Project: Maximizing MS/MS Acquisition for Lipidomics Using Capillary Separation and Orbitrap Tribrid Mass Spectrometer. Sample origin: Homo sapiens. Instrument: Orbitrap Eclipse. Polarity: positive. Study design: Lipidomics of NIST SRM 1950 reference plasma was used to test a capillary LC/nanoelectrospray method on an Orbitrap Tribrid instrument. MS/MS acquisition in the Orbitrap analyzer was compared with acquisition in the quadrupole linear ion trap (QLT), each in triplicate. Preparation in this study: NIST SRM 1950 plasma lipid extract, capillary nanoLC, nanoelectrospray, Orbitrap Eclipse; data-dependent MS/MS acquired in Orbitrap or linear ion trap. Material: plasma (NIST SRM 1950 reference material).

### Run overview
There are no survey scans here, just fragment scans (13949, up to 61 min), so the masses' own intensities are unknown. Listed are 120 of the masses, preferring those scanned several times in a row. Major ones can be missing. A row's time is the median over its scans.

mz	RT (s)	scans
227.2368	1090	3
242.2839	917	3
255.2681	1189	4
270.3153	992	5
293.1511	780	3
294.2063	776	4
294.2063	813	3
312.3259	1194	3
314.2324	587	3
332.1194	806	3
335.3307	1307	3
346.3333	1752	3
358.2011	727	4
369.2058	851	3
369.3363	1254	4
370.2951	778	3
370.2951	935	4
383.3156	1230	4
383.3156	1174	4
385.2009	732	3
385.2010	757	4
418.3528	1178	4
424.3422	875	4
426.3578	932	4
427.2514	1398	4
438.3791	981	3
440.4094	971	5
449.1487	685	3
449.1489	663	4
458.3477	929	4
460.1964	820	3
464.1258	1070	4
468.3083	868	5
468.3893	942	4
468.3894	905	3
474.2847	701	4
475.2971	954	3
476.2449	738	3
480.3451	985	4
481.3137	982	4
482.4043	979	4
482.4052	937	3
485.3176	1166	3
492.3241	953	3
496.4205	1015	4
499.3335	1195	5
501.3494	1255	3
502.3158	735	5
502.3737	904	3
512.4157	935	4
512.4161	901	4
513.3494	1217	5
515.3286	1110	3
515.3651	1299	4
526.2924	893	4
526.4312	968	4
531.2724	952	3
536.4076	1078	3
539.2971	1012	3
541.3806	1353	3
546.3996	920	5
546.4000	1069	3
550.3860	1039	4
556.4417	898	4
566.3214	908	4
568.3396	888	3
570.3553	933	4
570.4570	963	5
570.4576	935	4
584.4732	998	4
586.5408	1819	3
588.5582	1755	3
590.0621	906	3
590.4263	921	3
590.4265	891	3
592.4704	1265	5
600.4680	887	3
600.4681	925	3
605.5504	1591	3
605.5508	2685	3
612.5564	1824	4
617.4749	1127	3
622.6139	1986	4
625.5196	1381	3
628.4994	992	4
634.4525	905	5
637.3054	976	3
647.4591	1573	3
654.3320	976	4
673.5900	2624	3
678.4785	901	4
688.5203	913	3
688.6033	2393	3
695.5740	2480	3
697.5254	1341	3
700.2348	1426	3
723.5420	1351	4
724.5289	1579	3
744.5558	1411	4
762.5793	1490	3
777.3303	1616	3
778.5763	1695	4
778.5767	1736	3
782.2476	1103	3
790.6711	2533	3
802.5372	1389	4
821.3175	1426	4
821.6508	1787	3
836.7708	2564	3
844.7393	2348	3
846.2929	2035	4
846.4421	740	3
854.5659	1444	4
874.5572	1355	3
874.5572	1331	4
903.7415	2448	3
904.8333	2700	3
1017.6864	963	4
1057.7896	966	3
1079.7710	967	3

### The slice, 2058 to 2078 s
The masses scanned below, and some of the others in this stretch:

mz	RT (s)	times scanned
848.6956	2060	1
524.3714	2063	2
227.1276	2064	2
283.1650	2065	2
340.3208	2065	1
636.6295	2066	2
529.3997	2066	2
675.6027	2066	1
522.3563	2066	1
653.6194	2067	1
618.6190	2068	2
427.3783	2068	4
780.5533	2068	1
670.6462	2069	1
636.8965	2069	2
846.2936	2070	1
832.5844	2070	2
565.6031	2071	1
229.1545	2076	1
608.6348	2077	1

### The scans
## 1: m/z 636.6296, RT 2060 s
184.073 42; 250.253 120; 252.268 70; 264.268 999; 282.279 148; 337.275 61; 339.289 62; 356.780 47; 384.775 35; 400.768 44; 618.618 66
Fragments are those of a ceramide. Mass fits Cer 18:1;O2/23:0, C41H81NO3, as [M+H]+.
Annotated peaks: 250.253 C17H32N+; 252.268 C17H34N+; 264.268 C18H34N+; 339.289 C21H39O3+; 618.618 C41H80NO2+

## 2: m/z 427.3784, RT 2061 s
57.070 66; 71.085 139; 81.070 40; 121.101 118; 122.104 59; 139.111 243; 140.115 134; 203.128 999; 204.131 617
C26H51O4+; most likely C26H50O4 as [M+H]+. No structure assigned.
Annotated peaks: 57.070 C4H9+; 71.085 C5H11+; 81.070 C6H9+; 121.101 C9H13+; 139.111 C9H15O+; 203.128 C10H19O4+

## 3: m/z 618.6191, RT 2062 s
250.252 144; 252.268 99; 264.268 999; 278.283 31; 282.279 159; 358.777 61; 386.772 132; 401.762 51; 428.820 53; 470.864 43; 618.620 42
Appears at about the same time as scan 1, and the two masses fit one molecule, C41H81NO3, as [M+H]+ there and [M+H-H2O]+ here. [M+H-H2O]+ of Cer 18:1;O2/23:0, C41H81NO3 (rule-based lipid annotation).
Annotated peaks: 250.252 C17H32N+; 252.268 C17H34N+; 264.268 C18H34N+; 282.279 C18H36NO+; 618.620 C41H80NO2+ precursor

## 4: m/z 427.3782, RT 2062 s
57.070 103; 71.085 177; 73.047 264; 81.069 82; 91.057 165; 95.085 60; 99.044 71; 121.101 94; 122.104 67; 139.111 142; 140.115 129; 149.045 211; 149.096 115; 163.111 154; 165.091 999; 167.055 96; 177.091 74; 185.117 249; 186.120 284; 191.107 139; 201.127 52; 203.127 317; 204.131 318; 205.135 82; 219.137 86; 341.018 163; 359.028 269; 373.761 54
C26H51O4+; most likely C26H50O4 as [M+H]+. No structure assigned.
Ranked candidates for C26H50O4 [M+H]+: 25% Dioctyl sebacate, CCCCCCCCOC(=O)CCCCCCCCC(=O)OCCCCCCCC; 22% bis (2ethylhexyl) sebacate, CCCCC(CC)COC(=O)CCCCCCCCC(=O)OCC(CC)CCCC; 4% bis(6-methylheptyl) decanedioate, CC(C)CCCCCOC(=O)CCCCCCCCC(=O)OCCCCCC(C)C; 49% other
Annotated peaks: 57.070 C4H9+; 71.085 C5H11+; 81.069 C6H9+; 95.085 C7H11+; 99.044 C5H7O2+; 121.101 C9H13+; 139.111 C9H15O+; 149.096 C10H13O+; 163.111 C11H15O+; 165.091 C10H13O2+; 185.117 C10H17O3+; 203.127 C10H19O4+

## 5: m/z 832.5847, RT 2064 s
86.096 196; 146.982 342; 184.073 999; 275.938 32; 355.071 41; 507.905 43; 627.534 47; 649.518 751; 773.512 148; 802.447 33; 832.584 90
Composition C46H84NNaO8P+; not identified further.
Annotated peaks: 86.096 C5H12N+; 146.982 C2H5NaO4P+; 627.534 C41H71O4+; 649.518 C43H69O4+; 832.584 C46H84NNaO8P+ precursor

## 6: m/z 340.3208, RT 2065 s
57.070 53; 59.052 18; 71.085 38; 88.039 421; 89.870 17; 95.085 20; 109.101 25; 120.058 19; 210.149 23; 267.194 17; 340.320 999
Composition C21H42NO2+; not identified further.
Annotated peaks: 57.070 C4H9+; 71.085 C5H11+; 88.039 C3H6NO2+; 95.085 C7H11+; 109.101 C8H13+; 340.320 C21H42NO2+ precursor

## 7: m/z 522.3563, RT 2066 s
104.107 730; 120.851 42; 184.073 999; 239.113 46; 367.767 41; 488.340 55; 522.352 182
Lipid: LPC 18:1 (C26H52NO7P, [M+H]+).
Annotated peaks: 104.107 C5H14NO+; 184.073 C5H15NO4P+; 522.352 C26H53NO7P+ precursor

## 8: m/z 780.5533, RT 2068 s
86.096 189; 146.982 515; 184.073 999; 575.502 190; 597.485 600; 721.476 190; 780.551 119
Composition C42H80NNaO8P+; not identified further.
Annotated peaks: 86.096 C5H12N+; 146.982 C2H5NaO4P+; 575.502 C37H67O4+; 721.476 C39H71NaO8P+; 780.551 C42H80NNaO8P+ precursor

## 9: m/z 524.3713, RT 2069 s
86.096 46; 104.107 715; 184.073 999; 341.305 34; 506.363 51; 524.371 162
Fragments are those of a lysophosphatidylcholine. Mass fits LPC 18:0, C26H54NO7P, as [M+H]+.
Annotated peaks: 86.096 C5H12N+; 104.107 C5H14NO+; 184.073 C5H15NO4P+; 524.371 C26H55NO7P+ precursor

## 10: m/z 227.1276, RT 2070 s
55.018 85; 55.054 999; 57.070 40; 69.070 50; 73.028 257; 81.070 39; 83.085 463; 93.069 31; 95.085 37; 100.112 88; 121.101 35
Composition C12H19O4+; not identified further.
Annotated peaks: 55.018 C3H3O+; 55.054 C4H7+; 69.070 C5H9+; 73.028 C3H5O2+; 83.085 C6H11+

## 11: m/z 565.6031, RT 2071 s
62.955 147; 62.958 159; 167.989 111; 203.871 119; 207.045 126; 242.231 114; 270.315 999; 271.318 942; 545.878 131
Best ion formula, uncertain: C37H77N2O+. Much of the strong signal is not assigned to this ion.

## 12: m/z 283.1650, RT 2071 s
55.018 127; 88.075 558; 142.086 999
Best ion formula, uncertain: C14H23N2O4+.
Annotated peaks: 55.018 C3H3O+; 88.075 C4H10NO+; 142.086 C7H12NO2+

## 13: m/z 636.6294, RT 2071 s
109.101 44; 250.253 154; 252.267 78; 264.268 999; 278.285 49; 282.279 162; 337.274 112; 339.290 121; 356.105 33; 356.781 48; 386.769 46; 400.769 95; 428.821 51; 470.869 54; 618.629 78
Level 3: Cer 18:1;O2/23:0 | C41H81NO3 | [M+H]+.
Annotated peaks: 109.101 C8H13+; 250.253 C17H32N+; 252.267 C17H34N+; 264.268 C18H34N+; 282.279 C18H36NO+; 339.290 C21H39O3+

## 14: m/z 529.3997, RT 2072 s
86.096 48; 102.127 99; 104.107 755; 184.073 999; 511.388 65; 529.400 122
Formula only (level 4): ion C32H53N2O4+; adduct uncertain.
Annotated peaks: 86.096 C5H12N+; 102.127 C6H16N+; 104.107 C5H14NO+; 511.388 C32H51N2O3+; 529.400 C32H53N2O4+ precursor

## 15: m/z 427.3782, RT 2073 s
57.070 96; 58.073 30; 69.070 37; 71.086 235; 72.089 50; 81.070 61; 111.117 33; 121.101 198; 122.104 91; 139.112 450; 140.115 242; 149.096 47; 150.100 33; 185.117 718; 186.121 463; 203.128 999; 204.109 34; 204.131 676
C26H51O4+; most likely C26H50O4 as [M+H]+. No structure assigned.
Ranked candidates for C26H50O4 [M+H]+: 10% bis (2ethylhexyl) sebacate, CCCCC(CC)COC(=O)CCCCCCCCC(=O)OCC(CC)CCCC; 10% Dioctyl sebacate, CCCCCCCCOC(=O)CCCCCCCCC(=O)OCCCCCCCC; 3% bis(6-methylheptyl) decanedioate, CC(C)CCCCCOC(=O)CCCCCCCCC(=O)OCCCCCC(C)C; 77% other
Annotated peaks: 57.070 C4H9+; 71.086 C5H11+; 81.070 C6H9+; 121.101 C9H13+; 139.112 C9H15O+; 149.096 C10H13O+; 185.117 C10H17O3+; 203.128 C10H19O4+

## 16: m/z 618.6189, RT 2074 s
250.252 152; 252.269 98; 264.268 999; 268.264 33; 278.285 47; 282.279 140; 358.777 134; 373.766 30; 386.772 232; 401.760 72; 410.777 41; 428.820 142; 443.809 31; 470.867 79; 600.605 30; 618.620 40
This mass peaks at the same time as that of scan 1, and together they fit one molecule, C41H81NO3, as [M+H]+ there and [M+H-H2O]+ here. ceramide; Cer 18:1;O2/23:0; C41H81NO3; [M+H-H2O]+.
Annotated peaks: 250.252 C17H32N+; 264.268 C18H34N+; 282.279 C18H36NO+; 618.620 C41H80NO2+ precursor

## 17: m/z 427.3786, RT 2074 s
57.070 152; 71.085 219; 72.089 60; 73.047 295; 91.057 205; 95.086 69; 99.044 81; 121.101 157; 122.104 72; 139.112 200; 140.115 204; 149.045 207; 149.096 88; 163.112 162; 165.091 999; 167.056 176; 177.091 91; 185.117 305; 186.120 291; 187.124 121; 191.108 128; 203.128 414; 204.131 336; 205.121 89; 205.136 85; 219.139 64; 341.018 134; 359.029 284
C26H51O4+; most likely C26H50O4 as [M+H]+. No structure assigned.
Ranked candidates for C26H50O4 [M+H]+: 25% Dioctyl sebacate, CCCCCCCCOC(=O)CCCCCCCCC(=O)OCCCCCCCC; 22% bis (2ethylhexyl) sebacate, CCCCC(CC)COC(=O)CCCCCCCCC(=O)OCC(CC)CCCC; 4% bis(6-methylheptyl) decanedioate, CC(C)CCCCCOC(=O)CCCCCCCCC(=O)OCCCCCC(C)C; 49% other
Annotated peaks: 57.070 C4H9+; 71.085 C5H11+; 95.086 C7H11+; 99.044 C5H7O2+; 121.101 C9H13+; 139.112 C9H15O+; 149.096 C10H13O+; 163.112 C11H15O+; 165.091 C10H13O2+; 185.117 C10H17O3+; 203.128 C10H19O4+

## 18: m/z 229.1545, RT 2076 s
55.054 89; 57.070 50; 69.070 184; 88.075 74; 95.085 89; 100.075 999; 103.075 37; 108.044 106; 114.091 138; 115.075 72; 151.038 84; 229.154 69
Best ion formula, uncertain: C11H21N2O3+.
Annotated peaks: 55.054 C4H7+; 57.070 C4H9+; 69.070 C5H9+; 88.075 C4H10NO+; 95.085 C7H11+; 100.075 C5H10NO+; 108.044 C6H6NO+; 114.091 C6H12NO+; 115.075 C6H11O2+; 229.154 C11H21N2O3+ precursor

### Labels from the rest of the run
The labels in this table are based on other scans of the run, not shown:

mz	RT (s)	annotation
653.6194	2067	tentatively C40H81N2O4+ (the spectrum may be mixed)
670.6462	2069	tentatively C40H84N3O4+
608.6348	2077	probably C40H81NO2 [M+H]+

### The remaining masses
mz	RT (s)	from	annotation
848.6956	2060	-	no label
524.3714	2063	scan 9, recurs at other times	LPC 18:0, C26H54NO7P [M+H]+ (perhaps background, or a peak's tail)
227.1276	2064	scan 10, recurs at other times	C12H19O4+ (perhaps background, or a peak's tail)
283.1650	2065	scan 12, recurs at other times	tentatively C14H23N2O4+ (perhaps background, or a peak's tail)
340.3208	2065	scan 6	C21H42NO2+
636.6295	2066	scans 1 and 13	Cer 18:1;O2/23:0, C41H81NO3 [M+H]+
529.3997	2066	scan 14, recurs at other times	C32H53N2O4+ (perhaps background, or a peak's tail)
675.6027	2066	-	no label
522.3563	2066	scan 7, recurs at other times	LPC 18:1, C26H52NO7P [M+H]+ (perhaps background, or a peak's tail)
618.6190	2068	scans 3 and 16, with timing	probably [M+H-H2O]+ of the molecule that gives 636.6295 (Cer 18:1;O2/23:0)
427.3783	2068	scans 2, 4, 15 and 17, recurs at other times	probably C26H50O4 [M+H]+ (perhaps background, or a peak's tail)
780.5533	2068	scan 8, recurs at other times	C42H80NNaO8P+ (perhaps background, or a peak's tail)
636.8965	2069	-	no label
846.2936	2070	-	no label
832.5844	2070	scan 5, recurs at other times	C46H84NNaO8P+ (perhaps background, or a peak's tail)
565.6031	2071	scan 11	tentatively C37H77N2O+ (the spectrum may be mixed)
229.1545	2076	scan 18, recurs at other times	tentatively C11H21N2O3+ (perhaps background, or a peak's tail)

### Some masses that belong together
- At 2066 s, 2 masses probably come from one molecule, Cer 18:1;O2/23:0 (C41H81NO3): 636.6295 [M+H]+ and 618.6190 [M+H-H2O]+.